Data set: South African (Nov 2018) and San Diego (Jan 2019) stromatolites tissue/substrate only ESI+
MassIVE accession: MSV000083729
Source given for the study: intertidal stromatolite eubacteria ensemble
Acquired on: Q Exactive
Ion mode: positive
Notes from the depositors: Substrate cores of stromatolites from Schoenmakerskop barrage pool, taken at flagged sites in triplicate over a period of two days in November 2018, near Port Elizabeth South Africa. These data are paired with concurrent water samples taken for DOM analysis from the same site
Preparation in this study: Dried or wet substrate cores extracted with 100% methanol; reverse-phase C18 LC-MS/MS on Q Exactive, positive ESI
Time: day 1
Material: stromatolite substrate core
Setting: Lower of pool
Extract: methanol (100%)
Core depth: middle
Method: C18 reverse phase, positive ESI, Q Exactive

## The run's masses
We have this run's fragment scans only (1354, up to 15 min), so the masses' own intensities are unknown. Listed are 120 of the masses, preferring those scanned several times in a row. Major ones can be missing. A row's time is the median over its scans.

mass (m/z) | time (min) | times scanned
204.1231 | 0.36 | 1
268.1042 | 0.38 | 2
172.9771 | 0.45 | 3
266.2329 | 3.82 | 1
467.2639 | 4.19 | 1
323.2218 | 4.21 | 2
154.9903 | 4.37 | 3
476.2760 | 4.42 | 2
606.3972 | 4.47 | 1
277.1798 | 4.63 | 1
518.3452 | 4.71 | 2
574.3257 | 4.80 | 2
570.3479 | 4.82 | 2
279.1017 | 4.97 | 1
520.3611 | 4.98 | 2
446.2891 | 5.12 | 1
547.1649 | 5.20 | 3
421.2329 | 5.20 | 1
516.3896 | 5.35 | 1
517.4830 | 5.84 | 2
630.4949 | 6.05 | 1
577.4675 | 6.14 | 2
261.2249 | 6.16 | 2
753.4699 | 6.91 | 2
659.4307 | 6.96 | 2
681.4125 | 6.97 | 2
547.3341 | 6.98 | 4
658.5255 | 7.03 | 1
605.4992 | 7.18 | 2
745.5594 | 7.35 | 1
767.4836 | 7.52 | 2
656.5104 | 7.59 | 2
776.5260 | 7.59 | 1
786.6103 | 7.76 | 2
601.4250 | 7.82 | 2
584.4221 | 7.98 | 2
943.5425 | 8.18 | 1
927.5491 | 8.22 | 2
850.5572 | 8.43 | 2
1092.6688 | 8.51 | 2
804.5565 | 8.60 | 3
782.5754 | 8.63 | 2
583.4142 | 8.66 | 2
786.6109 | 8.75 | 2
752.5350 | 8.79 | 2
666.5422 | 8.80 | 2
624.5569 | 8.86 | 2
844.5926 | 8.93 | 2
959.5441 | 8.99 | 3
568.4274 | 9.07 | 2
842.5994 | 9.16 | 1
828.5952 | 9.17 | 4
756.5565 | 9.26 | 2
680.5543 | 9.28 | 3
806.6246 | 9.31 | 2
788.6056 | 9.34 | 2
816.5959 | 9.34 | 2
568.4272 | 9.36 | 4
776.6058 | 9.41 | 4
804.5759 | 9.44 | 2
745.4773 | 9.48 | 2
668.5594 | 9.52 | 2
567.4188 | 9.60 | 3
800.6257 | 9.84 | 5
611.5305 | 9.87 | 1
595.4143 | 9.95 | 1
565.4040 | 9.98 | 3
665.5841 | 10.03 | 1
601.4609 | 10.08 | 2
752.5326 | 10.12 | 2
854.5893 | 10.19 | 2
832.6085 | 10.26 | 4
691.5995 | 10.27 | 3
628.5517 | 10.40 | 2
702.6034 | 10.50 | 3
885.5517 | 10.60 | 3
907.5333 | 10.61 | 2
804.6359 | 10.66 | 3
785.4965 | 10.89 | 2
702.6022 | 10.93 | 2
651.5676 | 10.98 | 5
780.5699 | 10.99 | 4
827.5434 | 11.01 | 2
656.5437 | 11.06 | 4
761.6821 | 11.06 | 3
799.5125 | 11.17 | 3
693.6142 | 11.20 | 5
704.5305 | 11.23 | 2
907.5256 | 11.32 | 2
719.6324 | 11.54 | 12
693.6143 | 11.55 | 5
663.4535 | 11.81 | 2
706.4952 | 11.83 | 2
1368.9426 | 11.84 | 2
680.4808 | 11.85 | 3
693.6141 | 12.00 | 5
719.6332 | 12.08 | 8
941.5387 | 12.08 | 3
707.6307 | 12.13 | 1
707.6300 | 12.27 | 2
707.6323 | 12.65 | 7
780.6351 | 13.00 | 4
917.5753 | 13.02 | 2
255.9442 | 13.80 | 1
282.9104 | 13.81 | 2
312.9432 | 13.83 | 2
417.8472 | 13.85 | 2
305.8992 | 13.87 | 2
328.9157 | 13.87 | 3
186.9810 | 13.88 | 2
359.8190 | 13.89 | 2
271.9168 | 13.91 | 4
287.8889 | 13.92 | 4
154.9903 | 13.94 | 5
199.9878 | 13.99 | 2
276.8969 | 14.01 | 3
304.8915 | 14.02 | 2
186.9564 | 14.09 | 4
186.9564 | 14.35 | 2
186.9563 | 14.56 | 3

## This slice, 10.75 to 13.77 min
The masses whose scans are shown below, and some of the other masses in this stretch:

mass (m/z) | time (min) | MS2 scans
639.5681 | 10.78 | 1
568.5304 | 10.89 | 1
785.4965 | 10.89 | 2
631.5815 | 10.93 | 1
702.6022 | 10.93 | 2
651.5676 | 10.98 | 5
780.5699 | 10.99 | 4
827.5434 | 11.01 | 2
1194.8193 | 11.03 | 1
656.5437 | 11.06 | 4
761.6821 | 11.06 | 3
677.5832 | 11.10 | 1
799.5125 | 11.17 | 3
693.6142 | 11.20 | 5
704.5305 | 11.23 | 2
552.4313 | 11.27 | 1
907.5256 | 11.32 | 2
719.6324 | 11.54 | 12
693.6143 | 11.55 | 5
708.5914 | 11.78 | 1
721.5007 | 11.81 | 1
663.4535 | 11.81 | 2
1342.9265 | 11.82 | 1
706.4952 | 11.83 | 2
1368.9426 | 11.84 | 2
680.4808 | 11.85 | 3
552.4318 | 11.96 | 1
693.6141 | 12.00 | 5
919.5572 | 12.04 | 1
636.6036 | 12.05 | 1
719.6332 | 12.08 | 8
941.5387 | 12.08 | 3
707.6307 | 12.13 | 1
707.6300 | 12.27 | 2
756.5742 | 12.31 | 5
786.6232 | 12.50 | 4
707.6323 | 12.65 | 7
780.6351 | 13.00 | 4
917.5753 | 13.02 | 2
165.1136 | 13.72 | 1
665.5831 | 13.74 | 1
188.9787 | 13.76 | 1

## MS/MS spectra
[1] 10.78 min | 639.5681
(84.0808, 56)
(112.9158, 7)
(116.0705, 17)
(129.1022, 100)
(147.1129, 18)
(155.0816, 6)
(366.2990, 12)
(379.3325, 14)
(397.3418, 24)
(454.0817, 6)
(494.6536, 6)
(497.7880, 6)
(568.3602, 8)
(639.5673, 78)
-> Ion C38H75N2O5+, likely [M+H]+ of C38H74N2O5; structure open.
Chance of each structure for C38H74N2O5 [M+H]+: CCCCCCCCCCCCCCC(=O)OC(CCCCCCCCC)CCCCCCCC(=O)NC(CCCN)C(=O)O, p=11%; CC(C)CCCCCCCCCCCC(=O)OC(CCCCCCCCCCCC(C)C)CC(=O)NC(CCCCN)C(=O)O (in silico), p=4%; none of these, p=85%
Annotated peaks: 639.5673: precursor; 397.3418: C23H45N2O3+; 379.3325: C23H43N2O2+; 366.2990: C22H40NO3+; 155.0816: C7H11N2O2+; 147.1129: C6H15N2O2+; 129.1022: C6H13N2O+; 116.0705: C5H10NO2+; 84.0808: C5H10N+

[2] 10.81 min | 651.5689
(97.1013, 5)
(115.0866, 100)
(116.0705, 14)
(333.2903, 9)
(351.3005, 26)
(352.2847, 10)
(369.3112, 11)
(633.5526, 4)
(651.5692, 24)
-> Ion C39H75N2O5+, likely [M+H]+ of C39H74N2O5; structure open.
Chance of each structure for C39H74N2O5 [M+H]+: CCCCCCCCC=CCCCCCCCC(=O)OC(CCCCCCCCCCCCC)CC(=O)NC(CCCN)C(=O)O (in silico), p=9%; CCCCCCCCC=CCCCCCCCC(=O)OC(CCCCCCCC)CCCCCCC(=O)NC(CCCN)C(=O)O, p=7%; none of these, p=84%
Annotated peaks: 651.5692: precursor; 369.3112: C21H41N2O3+; 352.2847: C21H38NO3+; 351.3005: C21H39N2O2+; 333.2903: C21H37N2O+; 116.0705: C5H10NO2+; 115.0866: C5H11N2O+; 97.1013: C7H13+

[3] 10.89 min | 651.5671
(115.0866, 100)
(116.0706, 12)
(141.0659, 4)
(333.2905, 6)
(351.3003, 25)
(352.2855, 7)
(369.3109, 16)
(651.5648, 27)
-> Ion C39H75N2O5+, likely [M+H]+ of C39H74N2O5; structure open.
Chance of each structure for C39H74N2O5 [M+H]+: CCCCCCCCC=CCCCCCCCC(=O)OC(CCCCCCCCCCCCC)CC(=O)NC(CCCN)C(=O)O (in silico), p=9%; CCCCCCCCC=CCCCCCCCC(=O)OC(CCCCCCCC)CCCCCCC(=O)NC(CCCN)C(=O)O, p=7%; none of these, p=84%
Annotated peaks: 651.5648: precursor; 369.3109: C21H41N2O3+; 352.2855: C21H38NO3+; 351.3003: C21H39N2O2+; 333.2905: C21H37N2O+; 141.0659: C6H9N2O2+; 116.0706: C5H10NO2+; 115.0866: C5H11N2O+

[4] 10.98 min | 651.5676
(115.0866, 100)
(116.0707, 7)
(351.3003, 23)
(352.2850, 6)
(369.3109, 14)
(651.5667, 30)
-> Ion C39H75N2O5+, likely [M+H]+ of C39H74N2O5; structure open.
Chance of each structure for C39H74N2O5 [M+H]+: CCCCCCCCC=CCCCCCCCC(=O)OC(CCCCCCCCCCCCC)CC(=O)NC(CCCN)C(=O)O (in silico), p=9%; CCCCCCCCC=CCCCCCCCC(=O)OC(CCCCCCCC)CCCCCCC(=O)NC(CCCN)C(=O)O, p=7%; none of these, p=84%
Annotated peaks: 651.5667: precursor; 369.3109: C21H41N2O3+; 352.2850: C21H38NO3+; 351.3003: C21H39N2O2+; 116.0707: C5H10NO2+; 115.0866: C5H11N2O+

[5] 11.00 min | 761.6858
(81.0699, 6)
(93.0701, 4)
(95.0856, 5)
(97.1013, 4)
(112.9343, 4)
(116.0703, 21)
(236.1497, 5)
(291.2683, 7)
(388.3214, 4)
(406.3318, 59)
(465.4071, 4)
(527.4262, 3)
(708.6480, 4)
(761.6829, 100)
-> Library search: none. Formula: undetermined. Low-mass fragments fit 116.0703 C5H10NO2+, 97.1013 C7H13+, 95.0856 C7H11+, 93.0701 C7H9+, 81.0699 C6H9+.

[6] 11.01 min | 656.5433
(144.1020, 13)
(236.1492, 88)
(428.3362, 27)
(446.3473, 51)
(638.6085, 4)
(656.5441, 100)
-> DGTS 28:0, C38H73NO7, [M+H]+; DGTS or DGTA betaine lipid by its class-specific fragments.
Annotated peaks: 656.5441: precursor; 446.3473: C24H48NO6+; 428.3362: C24H46NO5+; 236.1492: C10H22NO5+; 144.1020: C7H14NO2+

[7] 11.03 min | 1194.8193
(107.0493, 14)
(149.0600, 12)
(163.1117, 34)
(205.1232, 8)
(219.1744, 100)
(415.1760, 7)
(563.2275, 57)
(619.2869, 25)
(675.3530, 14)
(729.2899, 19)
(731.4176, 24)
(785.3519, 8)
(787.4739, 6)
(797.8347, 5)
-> [M+NH4]+ of C73H108O12, probably Antioxidant 1010, CC(C)(C)c1cc(CCC(=O)OCC(COC(=O)CCc2cc(C(C)(C)C)c(O)c(C(C)(C)C)c2)(COC(=O)CCc2cc(C(C)(C)C)c(O)c(C(C)(C)C)c2)COC(=O)CCc2cc(C(C)(C)C)c(O)c(C(C)(C)C)c2)cc(C(C)(C)C)c1O.
Chance of each structure for C73H108O12 [M+NH4]+: Antioxidant 1010, CC(C)(C)c1cc(CCC(=O)OCC(COC(=O)CCc2cc(C(C)(C)C)c(O)c(C(C)(C)C)c2)(COC(=O)CCc2cc(C(C)(C)C)c(O)c(C(C)(C)C)c2)COC(=O)CCc2cc(C(C)(C)C)c(O)c(C(C)(C)C)c2)cc(C(C)(C)C)c1O, p=85%; none of these, p=15%
Annotated peaks: 787.4739: C48H67O9+; 785.3519: C45H53O12+; 731.4176: C44H59O9+; 729.2899: C41H45O12+; 675.3530: C40H51O9+; 415.1760: C23H27O7+; 219.1744: C15H23O+; 205.1232: C13H17O2+; 163.1117: C11H15O+; 149.0600: C9H9O2+; 107.0493: C7H7O+ hydroxybenzyl

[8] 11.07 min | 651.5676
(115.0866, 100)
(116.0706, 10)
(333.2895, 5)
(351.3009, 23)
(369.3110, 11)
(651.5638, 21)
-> Ion C39H75N2O5+, likely [M+H]+ of C39H74N2O5; structure open.
Chance of each structure for C39H74N2O5 [M+H]+: CCCCCCCCC=CCCCCCCCC(=O)OC(CCCCCCCCCCCCC)CC(=O)NC(CCCN)C(=O)O (in silico), p=9%; CCCCCCCCC=CCCCCCCCC(=O)OC(CCCCCCCC)CCCCCCC(=O)NC(CCCN)C(=O)O, p=7%; none of these, p=84%
Annotated peaks: 651.5638: precursor; 369.3110: C21H41N2O3+; 351.3009: C21H39N2O2+; 333.2895: C21H37N2O+; 116.0706: C5H10NO2+; 115.0866: C5H11N2O+

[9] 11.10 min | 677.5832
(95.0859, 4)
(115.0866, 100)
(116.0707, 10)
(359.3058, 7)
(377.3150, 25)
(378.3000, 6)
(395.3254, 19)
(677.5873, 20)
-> Ion C41H77N2O5+, likely [M+H]+ of C41H76N2O5; structure open. Likely class: Carboxylic acids and derivatives.
Chance of each structure for C41H76N2O5 [M+H]+: CCCCCCCCC=CCCCCCCCC(=O)OC(C=CCCCCCCCC)CCCCCCC(=O)NC(CCCN)C(=O)O, p=6%; CCCCCCCCC=CCCCCCCCC(=O)OC(CCCCCC=CCCCCCCCC)CC(=O)NC(CCCN)C(=O)O (in silico), p=5%; none of these, p=89%
Annotated peaks: 677.5873: precursor; 395.3254: C23H43N2O3+; 378.3000: C23H40NO3+; 377.3150: C23H41N2O2+; 359.3058: C23H39N2O+; 116.0707: C5H10NO2+; 115.0866: C5H11N2O+; 95.0859: C7H11+

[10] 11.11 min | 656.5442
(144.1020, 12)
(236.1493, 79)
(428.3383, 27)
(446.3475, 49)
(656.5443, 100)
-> Lipid: DGTS 28:0 (C38H73NO7, [M+H]+).
Annotated peaks: 656.5443: precursor; 446.3475: C24H48NO6+; 428.3383: C24H46NO5+; 236.1493: C10H22NO5+; 144.1020: C7H14NO2+

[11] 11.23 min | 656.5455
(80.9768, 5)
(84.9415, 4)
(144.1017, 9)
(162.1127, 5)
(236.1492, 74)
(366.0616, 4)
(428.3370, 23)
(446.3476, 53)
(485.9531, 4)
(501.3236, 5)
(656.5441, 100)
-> DGTS 28:0, C38H73NO7, [M+H]+; DGTS or DGTA betaine lipid by its class-specific fragments. Sum composition; the individual chains are not resolved.
Annotated peaks: 656.5441: precursor; 446.3476: C24H48NO6+; 428.3370: C24H46NO5+; 236.1492: C10H22NO5+; 162.1127: C7H16NO3+; 144.1017: C7H14NO2+

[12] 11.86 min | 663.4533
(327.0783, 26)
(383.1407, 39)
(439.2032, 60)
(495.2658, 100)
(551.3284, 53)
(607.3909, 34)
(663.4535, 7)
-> [M+H]+ of Tris(2,4-di-tert-butylphenyl)phosphate (C42H63O4P); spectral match. CC(C)(C)c1ccc(OP(=O)(Oc2ccc(C(C)(C)C)cc2C(C)(C)C)Oc2ccc(C(C)(C)C)cc2C(C)(C)C)c(C(C)(C)C)c1.
Annotated peaks: 663.4535: precursor; 607.3909: C38H56O4P+ loss of C4H8; 551.3284: C34H48O4P+; 495.2658: C30H40O4P+; 439.2032: C26H32O4P+; 383.1407: C22H24O4P+

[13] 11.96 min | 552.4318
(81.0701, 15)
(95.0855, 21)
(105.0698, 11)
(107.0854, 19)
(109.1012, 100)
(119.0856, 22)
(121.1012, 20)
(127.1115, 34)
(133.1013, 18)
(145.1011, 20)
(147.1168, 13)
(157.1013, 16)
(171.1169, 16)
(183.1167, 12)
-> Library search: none. Formula: undetermined. Low-mass fragments fit 171.1169 C13H15+, 157.1013 C12H13+, 147.1168 C11H15+, 145.1011 C11H13+, 133.1013 C10H13+, 121.1012 C9H13+, 119.0856 C9H11+, 109.1012 C8H13+, 107.0854 C8H11+, 105.0698 C8H9+, 95.0855 C7H11+, 81.0701 C6H9+.

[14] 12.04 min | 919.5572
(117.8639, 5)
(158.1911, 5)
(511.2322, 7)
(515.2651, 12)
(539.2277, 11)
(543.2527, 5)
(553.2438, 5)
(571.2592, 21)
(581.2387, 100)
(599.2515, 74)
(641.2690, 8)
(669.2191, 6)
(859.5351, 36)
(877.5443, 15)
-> Tentative composition C55H75N4O8+.
Annotated peaks: 877.5443: C53H73N4O7+ loss of C2H2O; 859.5351: C53H71N4O6+ loss of C2H4O2; 599.2515: C33H35N4O7+; 581.2387: C33H33N4O6+; 571.2592: C37H35N2O4+; 553.2438: C32H33N4O5+; 543.2527: C37H35O4+; 539.2277: C31H31N4O5+; 158.1911: C10H24N+

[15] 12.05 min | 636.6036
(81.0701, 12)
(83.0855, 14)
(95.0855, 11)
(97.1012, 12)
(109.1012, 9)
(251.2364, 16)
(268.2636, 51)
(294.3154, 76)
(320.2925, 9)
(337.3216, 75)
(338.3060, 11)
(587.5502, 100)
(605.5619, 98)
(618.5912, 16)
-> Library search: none. Candidate ion formulas, none certain: C39H78N3O3+, score 0.86. If right, neutral C39H77N3O3, [M+H]+. If C39H78N3O3+: assigned ions: 618.5912 C39H76N3O2+, 605.5619 C38H73N2O3+, 587.5502 C38H71N2O2+, 338.3060 C21H40NO2+, 337.3216 C21H41N2O+, 320.2925 C16H38N3O3+, 294.3154 C20H40N+, 268.2636 C17H34NO+, 251.2364 C17H31O+, 109.1012 C8H13+, 97.1012 C7H13+, 95.0855 C7H11+, 83.0855 C6H11+, 81.0701 C6H9+. Precursor loses H2O to 618.5912, CH5N to 605.5619.

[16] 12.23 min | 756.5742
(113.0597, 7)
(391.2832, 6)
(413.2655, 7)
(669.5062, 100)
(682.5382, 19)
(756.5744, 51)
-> Level 3: C46H77NO7 | [M+H]+ | DGTS 36:6 or isomer.
Annotated peaks: 756.5744: precursor; 669.5062: C42H69O6+ loss of C4H9NO; 391.2832: C24H39O4+; 113.0597: C6H9O2+

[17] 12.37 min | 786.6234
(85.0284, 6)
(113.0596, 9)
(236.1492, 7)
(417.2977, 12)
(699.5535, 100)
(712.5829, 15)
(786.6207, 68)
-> Lipid: DGTS 38:5 (C48H83NO7, [M+H]+). Sum composition; the individual chains are not resolved.
Annotated peaks: 786.6207: precursor; 699.5535: C44H75O6+ loss of C4H9NO; 417.2977: C26H41O4+; 236.1492: C10H22NO5+; 113.0596: C6H9O2+; 85.0284: C4H5O2+

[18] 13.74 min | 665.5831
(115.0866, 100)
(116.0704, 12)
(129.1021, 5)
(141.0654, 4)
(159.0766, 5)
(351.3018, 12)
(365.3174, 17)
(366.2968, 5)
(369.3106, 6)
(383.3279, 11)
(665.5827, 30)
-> Ion C40H77N2O5+, likely [M+H]+ of C40H76N2O5; structure open.
Chance of each structure for C40H76N2O5 [M+H]+: CCCCCCCCC=CCCCCCCCC(=O)OC(CCCCCCCCCCCCCC)CC(=O)NC(CCCN)C(=O)O (in silico), p=18%; CCCCCCCCC=CCCCCCCCC(=O)OC(CCCCCCCC)CCCCCCCC(=O)NC(CCCN)C(=O)O, p=9%; none of these, p=73%
Annotated peaks: 665.5827: precursor; 383.3279: C22H43N2O3+; 369.3106: C21H41N2O3+; 365.3174: C22H41N2O2+; 351.3018: C21H39N2O2+; 159.0766: C6H11N2O3+; 141.0654: C6H9N2O2+; 129.1021: C6H13N2O+; 116.0704: C5H10NO2+; 115.0866: C5H11N2O+

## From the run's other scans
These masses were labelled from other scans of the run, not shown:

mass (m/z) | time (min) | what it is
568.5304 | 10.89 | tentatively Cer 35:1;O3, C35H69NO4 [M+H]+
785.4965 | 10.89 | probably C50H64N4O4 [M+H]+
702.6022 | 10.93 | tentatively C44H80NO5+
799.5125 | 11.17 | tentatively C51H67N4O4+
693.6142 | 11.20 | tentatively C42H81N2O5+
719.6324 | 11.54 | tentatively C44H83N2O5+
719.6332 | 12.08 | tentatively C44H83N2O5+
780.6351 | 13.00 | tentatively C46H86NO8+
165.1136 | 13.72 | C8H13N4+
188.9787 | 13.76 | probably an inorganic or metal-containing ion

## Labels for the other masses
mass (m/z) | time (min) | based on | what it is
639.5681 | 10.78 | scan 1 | probably C38H74N2O5 [M+H]+
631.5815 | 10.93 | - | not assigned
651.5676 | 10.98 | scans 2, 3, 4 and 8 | probably C39H74N2O5 [M+H]+
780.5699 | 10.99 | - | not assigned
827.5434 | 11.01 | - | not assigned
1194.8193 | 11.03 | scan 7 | likely Antioxidant 1010, C73H108O12 [M+NH4]+, usually a lab contaminant
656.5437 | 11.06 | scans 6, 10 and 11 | DGTS 28:0, C38H73NO7 [M+H]+
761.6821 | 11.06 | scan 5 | not assigned
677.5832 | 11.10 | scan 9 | probably C41H76N2O5 [M+H]+
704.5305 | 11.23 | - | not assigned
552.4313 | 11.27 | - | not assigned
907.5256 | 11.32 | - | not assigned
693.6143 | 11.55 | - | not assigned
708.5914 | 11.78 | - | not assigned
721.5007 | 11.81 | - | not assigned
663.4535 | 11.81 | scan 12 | putatively Tris(2,4-di-tert-butylphenyl)phosphate, C42H63O4P [M+H]+, usually a lab contaminant
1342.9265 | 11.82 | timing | probably [2M+NH4]+ of the molecule that gives 663.4535 (putatively Tris(2,4-di-tert-butylphenyl)phosphate), usually a lab contaminant
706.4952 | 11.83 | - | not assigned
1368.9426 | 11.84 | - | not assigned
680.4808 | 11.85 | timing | probably [M+NH4]+ of the molecule that gives 663.4535 (putatively Tris(2,4-di-tert-butylphenyl)phosphate), usually a lab contaminant
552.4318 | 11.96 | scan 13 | not assigned
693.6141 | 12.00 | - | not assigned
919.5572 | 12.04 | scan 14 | tentatively C55H75N4O8+
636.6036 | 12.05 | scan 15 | not assigned
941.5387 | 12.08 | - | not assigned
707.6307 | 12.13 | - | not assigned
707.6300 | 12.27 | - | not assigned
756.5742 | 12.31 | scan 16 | tentatively DGTS 36:6 or an isomer, C46H77NO7 [M+H]+
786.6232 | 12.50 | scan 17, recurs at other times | DGTS 38:5, C48H83NO7 [M+H]+ (perhaps background, or a peak's tail)
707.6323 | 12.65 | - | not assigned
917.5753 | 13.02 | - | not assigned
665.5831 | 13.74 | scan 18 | probably C40H76N2O5 [M+H]+

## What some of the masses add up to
- At 11.81 min, 3 masses probably come from one molecule, putatively Tris(2,4-di-tert-butylphenyl)phosphate (C42H63O4P), usually a lab contaminant: 663.4535 [M+H]+, 680.4808 [M+NH4]+ and 1342.9265 [2M+NH4]+.